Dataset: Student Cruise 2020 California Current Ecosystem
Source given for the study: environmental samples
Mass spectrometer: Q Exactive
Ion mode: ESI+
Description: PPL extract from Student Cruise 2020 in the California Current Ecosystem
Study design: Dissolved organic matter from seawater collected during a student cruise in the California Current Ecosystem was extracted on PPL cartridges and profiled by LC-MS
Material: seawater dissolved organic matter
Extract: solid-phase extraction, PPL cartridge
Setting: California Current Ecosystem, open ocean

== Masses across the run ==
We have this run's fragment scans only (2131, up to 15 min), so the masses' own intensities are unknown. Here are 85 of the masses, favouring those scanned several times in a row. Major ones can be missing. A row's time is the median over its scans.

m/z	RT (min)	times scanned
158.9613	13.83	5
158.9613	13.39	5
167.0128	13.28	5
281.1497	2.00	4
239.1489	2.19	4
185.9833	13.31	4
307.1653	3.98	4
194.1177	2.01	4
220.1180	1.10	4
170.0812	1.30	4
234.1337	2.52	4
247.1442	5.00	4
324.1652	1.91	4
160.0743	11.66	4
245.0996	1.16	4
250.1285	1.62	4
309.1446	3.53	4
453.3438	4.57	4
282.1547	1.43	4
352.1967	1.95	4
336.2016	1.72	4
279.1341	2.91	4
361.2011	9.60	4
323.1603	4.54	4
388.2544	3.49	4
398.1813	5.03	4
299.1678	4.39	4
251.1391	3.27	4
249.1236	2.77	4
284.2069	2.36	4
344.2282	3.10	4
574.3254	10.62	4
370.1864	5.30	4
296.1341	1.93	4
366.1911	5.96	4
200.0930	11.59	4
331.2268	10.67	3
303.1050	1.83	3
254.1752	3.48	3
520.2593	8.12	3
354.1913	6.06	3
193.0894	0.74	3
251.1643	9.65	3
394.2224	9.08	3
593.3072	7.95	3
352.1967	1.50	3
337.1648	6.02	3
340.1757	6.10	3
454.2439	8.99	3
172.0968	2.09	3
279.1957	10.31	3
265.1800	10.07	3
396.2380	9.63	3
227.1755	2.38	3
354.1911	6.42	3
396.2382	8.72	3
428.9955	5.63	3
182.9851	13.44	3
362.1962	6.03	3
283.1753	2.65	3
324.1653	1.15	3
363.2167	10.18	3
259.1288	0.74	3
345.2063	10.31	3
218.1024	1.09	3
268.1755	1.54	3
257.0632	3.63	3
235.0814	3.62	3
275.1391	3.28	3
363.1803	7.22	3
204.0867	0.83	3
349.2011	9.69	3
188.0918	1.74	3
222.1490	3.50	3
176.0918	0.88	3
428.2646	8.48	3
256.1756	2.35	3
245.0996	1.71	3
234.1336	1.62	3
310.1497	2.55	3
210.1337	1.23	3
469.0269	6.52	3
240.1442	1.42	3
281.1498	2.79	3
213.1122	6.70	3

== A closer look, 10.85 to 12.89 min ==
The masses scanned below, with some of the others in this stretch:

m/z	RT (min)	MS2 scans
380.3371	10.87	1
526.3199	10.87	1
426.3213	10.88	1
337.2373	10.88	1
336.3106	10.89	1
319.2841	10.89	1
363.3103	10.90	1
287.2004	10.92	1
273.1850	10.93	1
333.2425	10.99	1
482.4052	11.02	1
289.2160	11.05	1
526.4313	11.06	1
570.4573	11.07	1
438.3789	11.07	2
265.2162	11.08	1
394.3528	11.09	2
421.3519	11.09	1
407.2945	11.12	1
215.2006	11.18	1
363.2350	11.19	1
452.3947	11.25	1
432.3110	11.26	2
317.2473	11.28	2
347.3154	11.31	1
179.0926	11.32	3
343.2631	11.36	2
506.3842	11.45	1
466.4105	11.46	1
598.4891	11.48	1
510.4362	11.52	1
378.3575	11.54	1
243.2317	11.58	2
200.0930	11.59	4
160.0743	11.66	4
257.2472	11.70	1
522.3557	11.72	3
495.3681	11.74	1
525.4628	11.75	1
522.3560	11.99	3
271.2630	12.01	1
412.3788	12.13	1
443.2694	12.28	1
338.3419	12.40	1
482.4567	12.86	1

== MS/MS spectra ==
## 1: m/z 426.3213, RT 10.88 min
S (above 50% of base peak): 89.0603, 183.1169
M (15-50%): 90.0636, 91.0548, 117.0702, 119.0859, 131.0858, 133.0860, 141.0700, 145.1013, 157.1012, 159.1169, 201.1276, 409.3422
Ion C24H44NO5+, likely [M+NH4]+ of C24H40O5; structure open. Confidence 0.86.
Annotated peaks: 91.0548 = C7H7+; 117.0702 = C9H9+; 119.0859 = C9H11+; 131.0858 = C10H11+; 141.0700 = C11H9+; 157.1012 = C12H13+; 159.1169 = C12H15+; 183.1169 = C14H15+; 201.1276 = C14H17O+

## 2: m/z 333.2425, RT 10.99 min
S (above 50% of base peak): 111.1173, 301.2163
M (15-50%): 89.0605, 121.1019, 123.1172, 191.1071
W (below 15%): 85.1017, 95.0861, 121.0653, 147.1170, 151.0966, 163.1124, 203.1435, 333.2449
Ion formula C21H33O3+; adduct and structure open. Confidence 1.00.
Annotated peaks: 85.1017 = C6H13+; 95.0861 = C7H11+; 111.1173 = C8H15+; 121.0653 = C8H9O+; 121.1019 = C9H13+; 123.1172 = C9H15+; 147.1170 = C11H15+; 163.1124 = C11H15O+; 191.1071 = C12H15O2+; 203.1435 = C14H19O+; 301.2163 = C20H29O2+ loss of CH4O; 333.2449 = C21H33O3+ (precursor)

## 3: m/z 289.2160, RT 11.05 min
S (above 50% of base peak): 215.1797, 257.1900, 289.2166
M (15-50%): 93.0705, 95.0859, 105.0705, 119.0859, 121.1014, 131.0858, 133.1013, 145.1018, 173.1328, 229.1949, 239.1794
Ion formula C19H29O2+; adduct and structure open. Confidence 1.00.
Annotated peaks: 93.0705 = C7H9+; 95.0859 = C7H11+; 105.0705 = C8H9+; 119.0859 = C9H11+; 121.1014 = C9H13+; 131.0858 = C10H11+; 173.1328 = C13H17+; 215.1797 = C16H23+ loss of C3H6O2; 239.1794 = C18H23+; 257.1900 = C18H25O+ loss of CH4O; 289.2166 = C19H29O2+ (precursor)

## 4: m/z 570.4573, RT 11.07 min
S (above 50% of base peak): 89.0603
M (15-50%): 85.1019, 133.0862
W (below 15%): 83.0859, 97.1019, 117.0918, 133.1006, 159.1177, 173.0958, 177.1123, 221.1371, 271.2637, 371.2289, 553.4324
Ion C29H64NO9+, likely [M+NH4]+ of C29H60O9; structure open. Confidence 0.96. Class: Organooxygen compounds.
Annotated peaks: 83.0859 = C6H11+; 85.1019 = C6H13+; 89.0603 = C4H9O2+; 97.1019 = C7H13+; 117.0918 = C6H13O2+; 159.1177 = C12H15+; 173.0958 = C12H13O+; 177.1123 = C8H17O4+; 271.2637 = C17H35O2+; 371.2289 = C16H35O9+; 553.4324 = C29H61O9+ loss of NH3

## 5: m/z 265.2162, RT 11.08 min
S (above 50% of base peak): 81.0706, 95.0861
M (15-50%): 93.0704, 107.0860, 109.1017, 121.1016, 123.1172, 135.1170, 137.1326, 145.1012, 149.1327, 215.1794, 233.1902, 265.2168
Ion formula C17H29O2+; adduct and structure open. Confidence 1.00. Class: Fatty Acyls.
Annotated peaks: 81.0706 = C6H9+; 93.0704 = C7H9+; 95.0861 = C7H11+; 107.0860 = C8H11+; 109.1017 = C8H13+; 121.1016 = C9H13+; 123.1172 = C9H15+; 135.1170 = C10H15+; 137.1326 = C10H17+; 149.1327 = C11H17+; 215.1794 = C16H23+; 233.1902 = C16H25O+ loss of CH4O; 265.2168 = C17H29O2+ (precursor)

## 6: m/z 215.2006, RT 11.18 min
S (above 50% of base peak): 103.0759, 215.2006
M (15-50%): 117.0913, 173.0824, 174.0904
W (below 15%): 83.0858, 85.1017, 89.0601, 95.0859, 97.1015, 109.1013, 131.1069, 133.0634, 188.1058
Ion C13H27O2+, likely [M+H]+ of C13H26O2; structure open. Confidence 0.98.
Annotated peaks: 83.0858 = C6H11+; 85.1017 = C6H13+; 95.0859 = C7H11+; 97.1015 = C7H13+; 103.0759 = C5H11O2+; 109.1013 = C8H13+; 117.0913 = C6H13O2+ loss of C7H14; 131.1069 = C7H15O2+ loss of C6H12; 215.2006 = C13H27O2+ (precursor)

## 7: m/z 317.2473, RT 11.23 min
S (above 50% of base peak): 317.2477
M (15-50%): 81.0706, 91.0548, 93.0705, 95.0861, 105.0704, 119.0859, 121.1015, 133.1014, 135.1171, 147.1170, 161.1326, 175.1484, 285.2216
Ion formula C21H33O2+; adduct and structure open. Confidence 1.00.
Annotated peaks: 81.0706 = C6H9+; 91.0548 = C7H7+; 93.0705 = C7H9+; 95.0861 = C7H11+; 105.0704 = C8H9+; 119.0859 = C9H11+; 121.1015 = C9H13+; 135.1171 = C10H15+; 147.1170 = C11H15+; 161.1326 = C12H17+; 175.1484 = C13H19+; 285.2216 = C20H29O+ loss of CH4O; 317.2477 = C21H33O2+ (precursor)

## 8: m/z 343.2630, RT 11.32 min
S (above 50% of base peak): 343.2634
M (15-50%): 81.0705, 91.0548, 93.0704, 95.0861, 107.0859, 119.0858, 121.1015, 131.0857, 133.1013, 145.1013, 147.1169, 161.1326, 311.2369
Ion formula C23H35O2+; adduct and structure open. Confidence 1.00. Class: Fatty Acyls.
Annotated peaks: 81.0705 = C6H9+; 91.0548 = C7H7+; 93.0704 = C7H9+; 95.0861 = C7H11+; 107.0859 = C8H11+; 119.0858 = C9H11+; 121.1015 = C9H13+; 131.0857 = C10H11+; 147.1169 = C11H15+; 161.1326 = C12H17+; 343.2634 = C23H35O2+ (precursor)

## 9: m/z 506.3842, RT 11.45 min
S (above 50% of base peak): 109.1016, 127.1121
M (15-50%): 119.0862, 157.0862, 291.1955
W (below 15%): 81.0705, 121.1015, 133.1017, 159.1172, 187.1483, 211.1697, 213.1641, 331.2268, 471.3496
Ion C30H52NO5+, likely [M+NH4]+ of C30H48O5; structure open. Confidence 0.99.
Annotated peaks: 81.0705 = C6H9+; 109.1016 = C8H13+; 119.0862 = C9H11+; 121.1015 = C9H13+; 127.1121 = C8H15O+; 157.0862 = C8H13O3+; 159.1172 = C12H15+; 187.1483 = C14H19+; 211.1697 = C13H23O2+; 213.1641 = C16H21+; 471.3496 = C30H47O4+ loss of H2O + NH3

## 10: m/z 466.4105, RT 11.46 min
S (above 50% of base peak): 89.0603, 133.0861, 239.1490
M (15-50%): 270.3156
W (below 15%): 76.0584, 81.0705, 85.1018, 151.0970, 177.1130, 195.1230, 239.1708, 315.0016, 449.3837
Ion formula C25H56NO6+; adduct and structure open. Confidence 1.00. Class: Organooxygen compounds.
Annotated peaks: 81.0705 = C6H9+; 85.1018 = C6H13+; 151.0970 = C6H15O4+; 195.1230 = C8H19O5+; 239.1490 = C10H23O6+; 270.3156 = C18H40N+

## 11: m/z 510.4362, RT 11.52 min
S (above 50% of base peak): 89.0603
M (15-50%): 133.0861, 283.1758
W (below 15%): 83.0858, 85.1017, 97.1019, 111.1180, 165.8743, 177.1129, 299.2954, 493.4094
Ion C27H60NO7+, likely [M+NH4]+ of C27H56O7; structure open. Confidence 0.97. Class: Organooxygen compounds.
Annotated peaks: 83.0858 = C6H11+; 85.1017 = C6H13+; 97.1019 = C7H13+; 283.1758 = C12H27O7+
Ranked candidates for C27H56O7 [M+NH4]+: CCCCCCCCCCCCCCCOCCOCCOCCOCCOCCOCCO: 50%; not listed: 50%

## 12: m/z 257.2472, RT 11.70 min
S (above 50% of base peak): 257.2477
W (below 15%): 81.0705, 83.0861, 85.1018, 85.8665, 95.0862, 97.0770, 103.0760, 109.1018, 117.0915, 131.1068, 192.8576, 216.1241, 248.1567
Ion C16H33O2+, likely [M+H]+ of C16H32O2; structure open. Confidence 0.89.
Annotated peaks: 81.0705 = C6H9+; 83.0861 = C6H11+; 85.1018 = C6H13+; 95.0862 = C7H11+; 103.0760 = C5H11O2+; 109.1018 = C8H13+; 117.0915 = C6H13O2+; 131.1068 = C7H15O2+; 257.2477 = C16H33O2+ (precursor)
Ranked candidates for C16H32O2 [M+H]+: Methyl pentadecanoate, CCCCCCCCCCCCCCC(=O)OC: 39%; not listed: 61%

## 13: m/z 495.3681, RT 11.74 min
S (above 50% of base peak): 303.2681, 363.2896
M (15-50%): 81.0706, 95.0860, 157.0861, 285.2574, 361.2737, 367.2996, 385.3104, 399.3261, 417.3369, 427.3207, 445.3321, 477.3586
Ion C29H51O6+, likely [M+H]+ of C29H50O6; structure open. Confidence 0.95.
Annotated peaks: 81.0706 = C6H9+; 95.0860 = C7H11+; 157.0861 = C8H13O3+; 363.2896 = C23H39O3+; 385.3104 = C26H41O2+; 399.3261 = C27H43O2+; 417.3369 = C27H45O3+ loss of C2H6O3; 445.3321 = C28H45O4+; 477.3586 = C29H49O5+ loss of H2O

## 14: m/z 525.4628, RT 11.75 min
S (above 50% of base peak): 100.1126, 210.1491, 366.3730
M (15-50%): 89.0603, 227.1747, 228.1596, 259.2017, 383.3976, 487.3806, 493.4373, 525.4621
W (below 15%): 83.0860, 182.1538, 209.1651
Ion C31H61N2O4+, likely [M+H]+ of C31H60N2O4; structure open. Confidence 0.96. Class: Fatty Acyls.
Annotated peaks: 83.0860 = C6H11+; 100.1126 = C6H14N+; 182.1538 = C11H20NO+; 209.1651 = C12H21N2O+; 210.1491 = C12H20NO2+; 228.1596 = C12H22NO3+; 259.2017 = C13H27N2O3+; 493.4373 = C30H57N2O3+ loss of CH4O; 525.4621 = C31H61N2O4+ (precursor)

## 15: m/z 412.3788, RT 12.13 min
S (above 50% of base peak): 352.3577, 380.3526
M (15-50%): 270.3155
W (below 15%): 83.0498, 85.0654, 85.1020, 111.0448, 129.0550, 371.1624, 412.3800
Ion C25H50NO3+, likely [M+H]+ of C25H49NO3; structure open. Confidence 1.00. Class: Fatty Acyls.
Annotated peaks: 85.0654 = C5H9O+; 111.0448 = C6H7O2+; 352.3577 = C23H46NO+ loss of C2H4O2; 380.3526 = C24H46NO2+ loss of CH4O; 412.3800 = C25H50NO3+ (precursor)
Ranked candidates for C25H49NO3 [M+H]+: CCCCCCCCCCCCCCCCCCNC(=O)CCCCC(=O)OC (in silico): 7%; CCCCCCCCCCCCCCCCCCNC(=O)CCCCCC(=O)O (in silico): 5%; not listed: 88%

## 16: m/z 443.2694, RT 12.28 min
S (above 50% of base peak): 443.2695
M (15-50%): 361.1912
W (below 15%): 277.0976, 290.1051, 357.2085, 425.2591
Ion C29H35N2O2+, likely [M+H]+ of C29H34N2O2; structure open. Confidence 0.91.
Annotated peaks: 277.0976 = C17H13N2O2+; 290.1051 = C18H14N2O2+•; 361.1912 = C23H25N2O2+ loss of C6H10; 425.2591 = C29H33N2O+ loss of H2O; 443.2695 = C29H35N2O2+ (precursor)

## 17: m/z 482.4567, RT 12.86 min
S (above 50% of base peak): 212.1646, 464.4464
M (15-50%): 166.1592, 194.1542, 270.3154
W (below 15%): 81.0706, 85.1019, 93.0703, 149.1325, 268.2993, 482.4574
Ion C30H60NO3+, likely [M+H]+ of C30H59NO3; structure open. Confidence 0.99. Class: Fatty Acyls.
Annotated peaks: 85.1019 = C6H13+; 149.1325 = C11H17+; 166.1592 = C11H20N+; 194.1542 = C12H20NO+; 212.1646 = C12H22NO2+; 464.4464 = C30H58NO2+ loss of H2O; 482.4574 = C30H60NO3+ (precursor)

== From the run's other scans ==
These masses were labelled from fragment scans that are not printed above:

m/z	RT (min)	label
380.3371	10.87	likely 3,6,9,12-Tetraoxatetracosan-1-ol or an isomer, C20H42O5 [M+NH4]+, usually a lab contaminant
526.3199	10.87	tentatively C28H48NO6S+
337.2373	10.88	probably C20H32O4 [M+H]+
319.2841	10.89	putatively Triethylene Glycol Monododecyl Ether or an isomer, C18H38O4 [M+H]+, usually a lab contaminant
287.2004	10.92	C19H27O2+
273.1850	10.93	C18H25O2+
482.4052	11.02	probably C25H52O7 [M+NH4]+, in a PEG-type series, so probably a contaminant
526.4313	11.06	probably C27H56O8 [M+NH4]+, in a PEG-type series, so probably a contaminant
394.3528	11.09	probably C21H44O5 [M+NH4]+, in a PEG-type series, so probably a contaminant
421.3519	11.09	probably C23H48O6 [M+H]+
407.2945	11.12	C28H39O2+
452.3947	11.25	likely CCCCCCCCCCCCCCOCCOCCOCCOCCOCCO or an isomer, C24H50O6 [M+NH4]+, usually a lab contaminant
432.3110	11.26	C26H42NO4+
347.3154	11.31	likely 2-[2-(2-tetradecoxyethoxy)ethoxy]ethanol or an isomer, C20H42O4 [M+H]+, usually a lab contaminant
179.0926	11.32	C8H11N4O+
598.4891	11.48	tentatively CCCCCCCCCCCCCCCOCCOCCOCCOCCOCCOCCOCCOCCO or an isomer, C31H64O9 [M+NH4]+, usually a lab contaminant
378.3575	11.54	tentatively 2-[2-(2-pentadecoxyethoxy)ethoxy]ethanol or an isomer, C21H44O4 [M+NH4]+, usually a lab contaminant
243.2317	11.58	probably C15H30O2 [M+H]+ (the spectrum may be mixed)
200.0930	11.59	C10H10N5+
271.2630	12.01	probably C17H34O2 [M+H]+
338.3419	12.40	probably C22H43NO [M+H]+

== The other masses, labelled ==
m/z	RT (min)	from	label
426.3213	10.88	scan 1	probably C24H40O5 [M+NH4]+
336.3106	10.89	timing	probably [M+NH4]+ of the molecule that gives 319.2841 (putatively Triethylene Glycol Monododecyl Ether or an isomer), usually a lab contaminant
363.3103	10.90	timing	probably [M+H]+ of the molecule that gives 380.3371 (likely 3,6,9,12-Tetraoxatetracosan-1-ol or an isomer), usually a lab contaminant
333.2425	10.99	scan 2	C21H33O3+
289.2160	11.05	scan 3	C19H29O2+
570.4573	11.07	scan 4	probably C29H60O9 [M+NH4]+, in a PEG-type series, so probably a contaminant
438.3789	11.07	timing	probably [M+NH4]+ of the molecule that gives 421.3519 (C23H48O6)
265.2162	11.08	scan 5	C17H29O2+
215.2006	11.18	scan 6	probably C13H26O2 [M+H]+
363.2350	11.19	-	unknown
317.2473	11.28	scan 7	C21H33O2+
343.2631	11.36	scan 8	C23H35O2+
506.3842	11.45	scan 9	probably C30H48O5 [M+NH4]+
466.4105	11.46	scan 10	C25H56NO6+, in a PEG-type series, so probably a contaminant
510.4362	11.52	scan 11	probably C27H56O7 [M+NH4]+, in a PEG-type series, so probably a contaminant
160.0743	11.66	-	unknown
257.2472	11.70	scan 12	probably C16H32O2 [M+H]+
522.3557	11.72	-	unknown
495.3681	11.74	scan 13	probably C29H50O6 [M+H]+
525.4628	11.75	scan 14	probably C31H60N2O4 [M+H]+
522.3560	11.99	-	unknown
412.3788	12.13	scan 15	probably C25H49NO3 [M+H]+
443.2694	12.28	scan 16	probably C29H34N2O2 [M+H]+
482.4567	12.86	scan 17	probably C30H59NO3 [M+H]+

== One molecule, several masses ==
- At 10.87 min, 2 masses probably come from one molecule, likely 3,6,9,12-Tetraoxatetracosan-1-ol or an isomer (C20H42O5), usually a lab contaminant: 380.3371 [M+NH4]+ and 363.3103 [M+H]+.
- At 10.89 min, 2 masses probably come from one molecule, putatively Triethylene Glycol Monododecyl Ether or an isomer (C18H38O4), usually a lab contaminant: 319.2841 [M+H]+ and 336.3106 [M+NH4]+.
- At 11.09 min, 2 masses probably come from one molecule, C23H48O6: 421.3519 [M+H]+ and 438.3789 [M+NH4]+.